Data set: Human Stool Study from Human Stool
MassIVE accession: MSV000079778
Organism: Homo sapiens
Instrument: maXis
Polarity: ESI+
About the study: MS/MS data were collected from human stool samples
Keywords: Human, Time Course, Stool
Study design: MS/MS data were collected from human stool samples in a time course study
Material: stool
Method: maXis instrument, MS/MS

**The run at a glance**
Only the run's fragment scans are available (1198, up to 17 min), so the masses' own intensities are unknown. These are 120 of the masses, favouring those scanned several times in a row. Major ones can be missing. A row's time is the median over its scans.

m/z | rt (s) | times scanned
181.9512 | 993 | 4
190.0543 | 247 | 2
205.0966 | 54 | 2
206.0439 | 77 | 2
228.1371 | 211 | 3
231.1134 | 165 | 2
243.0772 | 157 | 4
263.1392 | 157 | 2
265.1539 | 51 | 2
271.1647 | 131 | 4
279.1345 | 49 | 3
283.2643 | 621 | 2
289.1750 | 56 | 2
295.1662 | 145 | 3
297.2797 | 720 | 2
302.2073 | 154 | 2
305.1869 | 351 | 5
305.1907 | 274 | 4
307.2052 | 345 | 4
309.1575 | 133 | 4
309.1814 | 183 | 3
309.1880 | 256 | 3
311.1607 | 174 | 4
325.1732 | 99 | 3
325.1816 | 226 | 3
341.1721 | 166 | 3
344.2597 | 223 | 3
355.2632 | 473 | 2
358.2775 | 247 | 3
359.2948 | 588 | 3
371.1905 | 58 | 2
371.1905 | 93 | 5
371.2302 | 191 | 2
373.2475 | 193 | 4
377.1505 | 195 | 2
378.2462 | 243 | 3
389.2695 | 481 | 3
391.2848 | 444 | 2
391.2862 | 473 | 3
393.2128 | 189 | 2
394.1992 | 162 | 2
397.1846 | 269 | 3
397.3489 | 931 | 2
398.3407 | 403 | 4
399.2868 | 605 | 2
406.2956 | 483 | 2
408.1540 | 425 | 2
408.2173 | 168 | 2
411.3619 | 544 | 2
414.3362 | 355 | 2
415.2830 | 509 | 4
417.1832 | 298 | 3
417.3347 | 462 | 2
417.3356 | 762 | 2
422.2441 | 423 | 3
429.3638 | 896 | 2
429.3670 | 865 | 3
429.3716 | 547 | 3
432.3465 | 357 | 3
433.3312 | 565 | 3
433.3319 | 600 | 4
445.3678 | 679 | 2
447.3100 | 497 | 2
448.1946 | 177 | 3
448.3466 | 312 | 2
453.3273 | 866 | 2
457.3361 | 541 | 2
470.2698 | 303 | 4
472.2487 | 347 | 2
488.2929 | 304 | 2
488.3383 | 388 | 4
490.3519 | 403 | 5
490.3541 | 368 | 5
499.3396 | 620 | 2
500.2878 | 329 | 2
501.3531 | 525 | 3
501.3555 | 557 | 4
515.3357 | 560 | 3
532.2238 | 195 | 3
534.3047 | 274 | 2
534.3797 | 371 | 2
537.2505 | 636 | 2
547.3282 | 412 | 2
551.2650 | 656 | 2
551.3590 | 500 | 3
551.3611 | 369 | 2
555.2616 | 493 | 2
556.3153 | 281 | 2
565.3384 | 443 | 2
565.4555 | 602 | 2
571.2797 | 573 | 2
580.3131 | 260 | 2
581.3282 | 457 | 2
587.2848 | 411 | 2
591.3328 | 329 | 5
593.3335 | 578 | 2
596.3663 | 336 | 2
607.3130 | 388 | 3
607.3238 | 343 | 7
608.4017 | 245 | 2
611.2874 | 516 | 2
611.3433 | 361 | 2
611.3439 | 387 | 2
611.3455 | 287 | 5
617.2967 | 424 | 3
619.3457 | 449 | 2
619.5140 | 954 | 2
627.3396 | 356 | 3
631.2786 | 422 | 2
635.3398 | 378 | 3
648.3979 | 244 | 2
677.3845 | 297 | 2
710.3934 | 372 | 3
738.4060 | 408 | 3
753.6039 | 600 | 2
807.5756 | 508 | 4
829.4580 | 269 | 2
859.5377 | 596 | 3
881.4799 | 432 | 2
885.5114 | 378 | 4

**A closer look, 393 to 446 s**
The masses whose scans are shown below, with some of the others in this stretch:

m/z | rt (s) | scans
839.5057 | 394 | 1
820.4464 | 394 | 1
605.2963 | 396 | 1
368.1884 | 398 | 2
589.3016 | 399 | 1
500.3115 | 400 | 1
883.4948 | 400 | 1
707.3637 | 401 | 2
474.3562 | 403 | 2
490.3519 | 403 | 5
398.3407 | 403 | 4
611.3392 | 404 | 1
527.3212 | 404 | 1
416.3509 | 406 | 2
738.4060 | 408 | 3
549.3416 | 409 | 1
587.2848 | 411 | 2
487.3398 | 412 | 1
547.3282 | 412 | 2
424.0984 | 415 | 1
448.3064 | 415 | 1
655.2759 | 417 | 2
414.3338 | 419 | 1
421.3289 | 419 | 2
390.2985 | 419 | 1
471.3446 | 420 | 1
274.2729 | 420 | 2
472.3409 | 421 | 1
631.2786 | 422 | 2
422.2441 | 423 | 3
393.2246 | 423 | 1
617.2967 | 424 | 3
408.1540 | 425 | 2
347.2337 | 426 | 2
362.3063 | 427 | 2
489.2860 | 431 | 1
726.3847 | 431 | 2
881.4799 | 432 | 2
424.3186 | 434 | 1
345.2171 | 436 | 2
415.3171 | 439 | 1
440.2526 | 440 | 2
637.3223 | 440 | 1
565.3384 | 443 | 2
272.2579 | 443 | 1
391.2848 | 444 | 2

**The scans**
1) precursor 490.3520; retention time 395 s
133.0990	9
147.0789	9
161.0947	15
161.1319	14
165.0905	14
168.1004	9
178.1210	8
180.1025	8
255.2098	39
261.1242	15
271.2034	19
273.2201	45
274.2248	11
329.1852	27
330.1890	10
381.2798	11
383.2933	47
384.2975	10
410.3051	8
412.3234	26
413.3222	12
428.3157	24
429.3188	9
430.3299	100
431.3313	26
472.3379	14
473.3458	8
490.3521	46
Likely formula C29H47NO5 ([M+H]+, ion C29H48NO5+).
Chance of each structure for C29H47NO5 [M+H]+:
  CC(=O)OC1CC(CO)CNC12OC1CC3C4CCC5CC(O)CCC5(C)C4CCC3(C)C1C2C (in silico) 0.15
  CC(=O)OC1CCC2(C)C(CCC3C2CCC2(C)C3CC3OC4(NCC(CO)CC4O)C(C)C32)C1 (in silico) 0.03
  none of these 0.82
Peak assignments:
  161.0947: C11H13O+
  161.1319: C12H17+
  165.0905: C10H13O2+
  168.1004: C9H14NO2+
  178.1210: C11H16NO+
  180.1025: C10H14NO2+
  255.2098: C19H27+
  271.2034: C19H27O+
  273.2201: C19H29O+
  381.2798: C26H37O2+
  383.2933: C26H39O2+
  410.3051: C27H40NO2+
  412.3234: C27H42NO2+
  413.3222: C24H45O5+
  428.3157: C27H42NO3+
  430.3299: C27H44NO3+
  472.3379: C29H46NO4+
  490.3521: C29H48NO5+ precursor

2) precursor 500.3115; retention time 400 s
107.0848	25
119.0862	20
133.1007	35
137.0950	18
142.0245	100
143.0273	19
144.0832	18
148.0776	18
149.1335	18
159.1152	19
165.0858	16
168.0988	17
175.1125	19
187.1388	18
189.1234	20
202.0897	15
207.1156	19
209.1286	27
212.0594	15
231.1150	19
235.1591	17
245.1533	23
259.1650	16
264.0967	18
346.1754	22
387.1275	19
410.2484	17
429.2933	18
By mass alone: 149.1335 C11H17+, 133.1007 C10H13+, 119.0862 C9H11+. No confident formula. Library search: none.

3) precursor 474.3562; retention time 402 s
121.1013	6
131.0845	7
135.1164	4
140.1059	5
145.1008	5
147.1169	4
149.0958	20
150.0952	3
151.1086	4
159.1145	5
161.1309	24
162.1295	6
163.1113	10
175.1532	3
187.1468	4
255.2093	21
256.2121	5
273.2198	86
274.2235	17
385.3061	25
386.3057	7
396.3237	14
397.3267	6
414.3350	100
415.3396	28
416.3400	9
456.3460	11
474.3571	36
Composition C29H48NO4+; not identified further.
Peak assignments:
  121.1013: C9H13+
  131.0845: C10H11+
  135.1164: C10H15+
  140.1059: C8H14NO+
  145.1008: C11H13+
  149.0958: C10H13O+
  161.1309: C12H17+
  163.1113: C11H15O+
  187.1468: C14H19+
  255.2093: C19H27+
  273.2198: C19H29O+
  386.3057: C25H40NO2+
  396.3237: C27H42NO+
  414.3350: C27H44NO2+
  456.3460: C29H46NO3+
  474.3571: C29H48NO4+ precursor

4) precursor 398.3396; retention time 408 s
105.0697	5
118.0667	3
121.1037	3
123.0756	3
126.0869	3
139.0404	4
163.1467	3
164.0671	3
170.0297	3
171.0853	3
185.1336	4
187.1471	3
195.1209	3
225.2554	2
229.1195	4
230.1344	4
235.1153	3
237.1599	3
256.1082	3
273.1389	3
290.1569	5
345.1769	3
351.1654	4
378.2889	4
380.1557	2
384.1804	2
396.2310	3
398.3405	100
Tentative composition C27H44NO+. This scan alone may not settle the call.

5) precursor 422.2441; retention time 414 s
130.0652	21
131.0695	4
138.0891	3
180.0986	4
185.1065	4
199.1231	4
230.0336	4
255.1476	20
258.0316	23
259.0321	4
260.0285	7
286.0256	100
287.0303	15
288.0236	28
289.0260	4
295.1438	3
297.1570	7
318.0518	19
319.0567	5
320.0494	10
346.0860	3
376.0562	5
Tentative composition C25H32N3O3+. This scan alone may not settle the call. Much of the strong signal is not assigned to this ion.

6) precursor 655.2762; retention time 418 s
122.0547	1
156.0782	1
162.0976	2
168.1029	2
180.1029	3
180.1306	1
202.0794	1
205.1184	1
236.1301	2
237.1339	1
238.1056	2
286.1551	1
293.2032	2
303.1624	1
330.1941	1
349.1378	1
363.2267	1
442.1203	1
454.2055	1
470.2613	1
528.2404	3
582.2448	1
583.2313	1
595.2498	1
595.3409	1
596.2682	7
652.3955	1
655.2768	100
By mass alone: 168.1029 C9H14NO2+. No confident formula. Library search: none.

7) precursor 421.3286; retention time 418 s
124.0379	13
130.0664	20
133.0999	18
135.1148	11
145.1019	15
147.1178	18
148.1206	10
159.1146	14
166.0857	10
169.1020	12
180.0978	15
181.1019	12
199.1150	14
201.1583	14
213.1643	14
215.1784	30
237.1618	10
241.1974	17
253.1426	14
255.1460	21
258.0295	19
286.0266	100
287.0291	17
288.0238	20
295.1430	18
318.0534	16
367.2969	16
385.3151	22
Precursor loses 3 H2O to 367.2969. By mass alone: 169.1020 C13H13+, 147.1178 C11H15+, 145.1019 C11H13+. No confident formula. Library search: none.

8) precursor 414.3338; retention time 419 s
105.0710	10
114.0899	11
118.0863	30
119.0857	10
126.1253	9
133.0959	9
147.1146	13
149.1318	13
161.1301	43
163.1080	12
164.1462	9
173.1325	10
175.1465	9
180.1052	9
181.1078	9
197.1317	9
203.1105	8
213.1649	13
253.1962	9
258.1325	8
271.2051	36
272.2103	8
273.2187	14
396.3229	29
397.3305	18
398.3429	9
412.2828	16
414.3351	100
Precursor loses H2O to 396.3229. By mass alone: 173.1325 C13H17+, 149.1318 C11H17+, 133.0959 C5H13N2O2+, 119.0857 C9H11+, 118.0863 C5H12NO2+. No confident formula. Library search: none.

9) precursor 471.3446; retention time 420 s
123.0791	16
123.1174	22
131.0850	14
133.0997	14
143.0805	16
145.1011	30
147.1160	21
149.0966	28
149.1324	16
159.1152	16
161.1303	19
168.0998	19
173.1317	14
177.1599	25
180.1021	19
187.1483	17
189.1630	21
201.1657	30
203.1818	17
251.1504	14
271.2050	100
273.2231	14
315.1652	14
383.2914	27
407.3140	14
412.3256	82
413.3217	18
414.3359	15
By mass alone: 149.1324 C11H17+, 149.0966 C10H13O+, 145.1011 C11H13+, 131.0850 C10H11+, 123.1174 C9H15+. No confident formula. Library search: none.

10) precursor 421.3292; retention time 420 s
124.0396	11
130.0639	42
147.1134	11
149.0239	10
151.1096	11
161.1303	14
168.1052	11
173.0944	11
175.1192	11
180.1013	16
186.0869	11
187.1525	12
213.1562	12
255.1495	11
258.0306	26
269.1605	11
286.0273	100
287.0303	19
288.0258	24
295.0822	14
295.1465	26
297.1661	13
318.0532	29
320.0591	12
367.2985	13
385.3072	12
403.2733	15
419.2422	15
Precursor loses 2 H2O to 385.3072, 3 H2O to 367.2985. No confident formula. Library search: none.

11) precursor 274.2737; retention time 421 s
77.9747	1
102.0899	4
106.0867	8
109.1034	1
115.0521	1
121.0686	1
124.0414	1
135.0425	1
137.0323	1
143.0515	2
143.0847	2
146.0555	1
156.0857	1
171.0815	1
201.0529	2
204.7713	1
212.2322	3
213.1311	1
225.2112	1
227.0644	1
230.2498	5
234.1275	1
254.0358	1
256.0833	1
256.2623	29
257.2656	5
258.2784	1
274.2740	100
Likely formula C16H35NO2 ([M+H]+, ion C16H36NO2+).
Chance of each structure for C16H32O2 [M+NH4]+:
  Palmitic acid, CCCCCCCCCCCCCCCC(=O)O 0.10
  none of these 0.90
Peak assignments:
  106.0867: C4H12NO2+
  256.2623: C16H34NO+
  274.2740: C16H36NO2+ precursor

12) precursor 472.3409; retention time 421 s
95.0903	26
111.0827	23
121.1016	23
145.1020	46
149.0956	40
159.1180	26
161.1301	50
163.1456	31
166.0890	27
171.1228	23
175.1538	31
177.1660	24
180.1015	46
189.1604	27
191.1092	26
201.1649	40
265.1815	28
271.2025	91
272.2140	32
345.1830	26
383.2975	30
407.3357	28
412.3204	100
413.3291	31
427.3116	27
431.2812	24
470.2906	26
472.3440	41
Precursor loses C2H4O2 to 412.3204. By mass alone: 145.1020 C11H13+, 121.1016 C9H13+. No confident formula. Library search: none.

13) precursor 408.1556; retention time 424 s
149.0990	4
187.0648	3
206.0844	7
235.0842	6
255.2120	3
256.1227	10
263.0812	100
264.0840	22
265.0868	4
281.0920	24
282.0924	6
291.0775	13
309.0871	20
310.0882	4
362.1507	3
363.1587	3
Likely formula C22H21N3O5 ([M+H]+, ion C22H22N3O5+).
Chance of each structure for C22H21N3O5 [M+H]+:
  CC(C)C(NC(=O)c1cc2c([nH]c3ccccc32)c(-c2ccc(CO)o2)n1)C(=O)O (in silico) 0.21
  none of these 0.79
Peak assignments:
  256.1227: C20H16+•
  263.0812: C16H11N2O2+
  281.0920: C16H13N2O3+
  291.0775: C17H11N2O3+
  309.0871: C17H13N2O4+

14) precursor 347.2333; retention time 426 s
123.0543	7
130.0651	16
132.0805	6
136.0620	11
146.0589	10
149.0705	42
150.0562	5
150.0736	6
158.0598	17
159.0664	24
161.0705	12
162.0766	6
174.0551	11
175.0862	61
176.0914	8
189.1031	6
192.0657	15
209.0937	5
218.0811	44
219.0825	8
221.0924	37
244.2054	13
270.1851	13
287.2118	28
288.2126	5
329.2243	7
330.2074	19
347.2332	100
Likely formula C20H30N2O3 ([M+H]+, ion C20H31N2O3+).
Peak assignments:
  123.0543: C6H7N2O+
  130.0651: C9H8N+
  132.0805: C9H10N+
  136.0620: C7H8N2O+•
  146.0589: C9H8NO+
  149.0705: C8H9N2O+
  158.0598: C10H8NO+
  159.0664: C10H9NO+•
  161.0705: C9H9N2O+
  174.0551: C10H8NO2+
  175.0862: C10H11N2O+
  189.1031: C11H13N2O+
  192.0657: C10H10NO3+
  218.0811: C12H12NO3+
  221.0924: C11H13N2O3+
  244.2054: C17H26N+
  270.1851: C18H24NO+
  287.2118: C18H27N2O+
  329.2243: C20H29N2O2+
  330.2074: C20H28NO3+
  347.2332: C20H31N2O3+ precursor

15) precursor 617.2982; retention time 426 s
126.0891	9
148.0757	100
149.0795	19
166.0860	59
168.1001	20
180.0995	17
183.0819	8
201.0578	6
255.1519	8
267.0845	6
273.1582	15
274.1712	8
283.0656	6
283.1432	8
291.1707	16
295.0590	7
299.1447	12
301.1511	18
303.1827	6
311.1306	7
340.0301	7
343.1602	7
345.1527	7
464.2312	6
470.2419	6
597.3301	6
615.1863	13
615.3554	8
Tentative composition C34H41N4O7+.
Peak assignments:
  148.0757: C9H10NO+
  166.0860: C9H12NO2+
  168.1001: C7H12N4O+•
  273.1582: C16H21N2O2+
  283.0656: C10H11N4O6+
  283.1432: C17H19N2O2+
  291.1707: C16H23N2O3+
  299.1447: C22H19O+
  301.1511: C12H21N4O5+
  343.1602: C14H23N4O6+
  464.2312: C30H30N3O2+
  470.2419: C29H32N3O3+

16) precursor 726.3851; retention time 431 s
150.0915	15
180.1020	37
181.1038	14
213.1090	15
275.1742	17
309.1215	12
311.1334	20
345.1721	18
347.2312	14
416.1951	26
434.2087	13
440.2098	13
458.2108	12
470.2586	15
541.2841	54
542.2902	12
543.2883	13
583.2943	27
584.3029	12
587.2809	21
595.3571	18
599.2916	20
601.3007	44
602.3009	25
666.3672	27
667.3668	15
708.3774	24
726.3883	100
No confident formula. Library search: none.

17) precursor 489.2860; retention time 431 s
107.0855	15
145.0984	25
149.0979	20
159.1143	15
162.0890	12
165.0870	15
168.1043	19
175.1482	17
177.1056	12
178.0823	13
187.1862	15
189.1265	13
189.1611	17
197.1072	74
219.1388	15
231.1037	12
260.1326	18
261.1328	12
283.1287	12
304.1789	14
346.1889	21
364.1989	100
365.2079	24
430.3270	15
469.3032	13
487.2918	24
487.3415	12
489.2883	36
By mass alone: 107.0855 C8H11+. No confident formula. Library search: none.

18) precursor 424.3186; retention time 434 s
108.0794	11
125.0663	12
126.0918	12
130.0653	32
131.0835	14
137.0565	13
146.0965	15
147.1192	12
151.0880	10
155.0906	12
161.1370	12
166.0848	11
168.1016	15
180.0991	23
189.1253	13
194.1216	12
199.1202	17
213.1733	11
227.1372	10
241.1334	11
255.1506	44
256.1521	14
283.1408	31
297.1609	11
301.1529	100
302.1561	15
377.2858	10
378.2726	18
By mass alone: 146.0965 C10H12N+, 130.0653 C9H8N+, 126.0918 C7H12NO+. Possible markers: 130.0653 (indole methylene). No confident formula. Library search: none.

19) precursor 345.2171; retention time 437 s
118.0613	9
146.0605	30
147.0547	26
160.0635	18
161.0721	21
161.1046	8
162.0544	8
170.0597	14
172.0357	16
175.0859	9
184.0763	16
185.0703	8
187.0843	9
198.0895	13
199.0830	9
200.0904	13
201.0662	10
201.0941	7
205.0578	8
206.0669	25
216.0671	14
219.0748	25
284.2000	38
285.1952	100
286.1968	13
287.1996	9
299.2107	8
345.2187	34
Likely formula C20H28N2O3 ([M+H]+, ion C20H29N2O3+). This scan alone may not settle the call.
Peak assignments:
  146.0605: C9H8NO+
  147.0547: C8H7N2O+
  160.0635: C9H8N2O+•
  162.0544: C9H8NO2+
  170.0597: C11H8NO+
  175.0859: C10H11N2O+
  184.0763: C12H10NO+
  185.0703: C11H9N2O+
  198.0895: C13H12NO+
  201.0662: C11H9N2O2+
  206.0669: C10H10N2O3+•
  219.0748: C11H11N2O3+
  284.2000: C19H26NO+
  285.1952: C18H25N2O+
  299.2107: C19H27N2O+
  345.2187: C20H29N2O3+ precursor

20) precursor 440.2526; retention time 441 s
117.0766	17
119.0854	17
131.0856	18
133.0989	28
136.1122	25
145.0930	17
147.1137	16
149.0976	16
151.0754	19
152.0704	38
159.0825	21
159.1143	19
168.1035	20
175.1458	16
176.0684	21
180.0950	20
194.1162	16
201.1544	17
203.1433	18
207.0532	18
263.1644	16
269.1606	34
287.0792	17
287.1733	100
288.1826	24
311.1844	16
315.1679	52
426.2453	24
By mass alone: 136.1122 C9H14N+, 131.0856 C10H11+, 119.0854 C9H11+. No confident formula. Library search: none.

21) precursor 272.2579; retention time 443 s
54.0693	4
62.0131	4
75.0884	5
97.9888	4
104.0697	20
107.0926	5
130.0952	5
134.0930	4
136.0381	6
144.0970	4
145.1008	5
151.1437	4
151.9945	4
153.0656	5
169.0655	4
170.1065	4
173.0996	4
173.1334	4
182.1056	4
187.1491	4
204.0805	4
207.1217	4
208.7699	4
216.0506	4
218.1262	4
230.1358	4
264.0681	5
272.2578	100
Tentative composition C16H34NO2+.

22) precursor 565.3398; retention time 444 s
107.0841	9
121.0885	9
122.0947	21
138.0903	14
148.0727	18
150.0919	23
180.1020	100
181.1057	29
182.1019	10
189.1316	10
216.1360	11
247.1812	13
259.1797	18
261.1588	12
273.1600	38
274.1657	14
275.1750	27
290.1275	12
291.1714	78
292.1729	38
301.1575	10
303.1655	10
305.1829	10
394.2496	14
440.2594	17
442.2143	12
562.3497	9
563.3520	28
By mass alone: 150.0919 C9H12NO+. No confident formula. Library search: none.

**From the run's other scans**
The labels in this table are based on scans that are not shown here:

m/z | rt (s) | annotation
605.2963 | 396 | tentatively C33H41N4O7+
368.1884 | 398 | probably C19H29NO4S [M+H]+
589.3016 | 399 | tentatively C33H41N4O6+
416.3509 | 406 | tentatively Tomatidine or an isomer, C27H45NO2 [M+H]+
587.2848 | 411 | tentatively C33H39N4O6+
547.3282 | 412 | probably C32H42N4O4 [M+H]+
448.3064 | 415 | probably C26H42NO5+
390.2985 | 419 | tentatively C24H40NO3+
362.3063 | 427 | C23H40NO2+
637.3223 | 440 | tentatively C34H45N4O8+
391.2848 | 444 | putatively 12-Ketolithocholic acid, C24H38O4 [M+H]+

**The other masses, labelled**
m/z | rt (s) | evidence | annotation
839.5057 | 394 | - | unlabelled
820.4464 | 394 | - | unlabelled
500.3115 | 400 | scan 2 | unlabelled
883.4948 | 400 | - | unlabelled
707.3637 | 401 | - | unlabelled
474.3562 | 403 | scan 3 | C29H48NO4+
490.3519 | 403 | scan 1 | probably C29H47NO5 [M+H]+
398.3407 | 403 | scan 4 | tentatively C27H44NO+
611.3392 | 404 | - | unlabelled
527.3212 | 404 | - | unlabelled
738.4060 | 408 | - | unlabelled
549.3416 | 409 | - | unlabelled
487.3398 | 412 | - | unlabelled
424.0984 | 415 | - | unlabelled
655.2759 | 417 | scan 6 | unlabelled
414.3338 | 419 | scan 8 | unlabelled
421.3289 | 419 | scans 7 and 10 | unlabelled
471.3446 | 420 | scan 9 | unlabelled
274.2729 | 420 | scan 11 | probably C16H35NO2 [M+H]+
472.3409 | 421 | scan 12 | unlabelled
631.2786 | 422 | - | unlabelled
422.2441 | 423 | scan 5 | tentatively C25H32N3O3+ (the spectrum may be mixed)
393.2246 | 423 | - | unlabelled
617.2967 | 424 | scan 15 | tentatively C34H41N4O7+
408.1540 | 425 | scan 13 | probably C22H21N3O5 [M+H]+
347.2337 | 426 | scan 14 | probably C20H30N2O3 [M+H]+
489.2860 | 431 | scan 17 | unlabelled
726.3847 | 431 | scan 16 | unlabelled
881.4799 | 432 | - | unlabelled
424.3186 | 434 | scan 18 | unlabelled
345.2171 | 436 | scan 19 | probably C20H28N2O3 [M+H]+
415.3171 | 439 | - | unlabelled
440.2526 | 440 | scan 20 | unlabelled
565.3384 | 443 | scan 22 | unlabelled
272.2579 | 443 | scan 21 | tentatively C16H34NO2+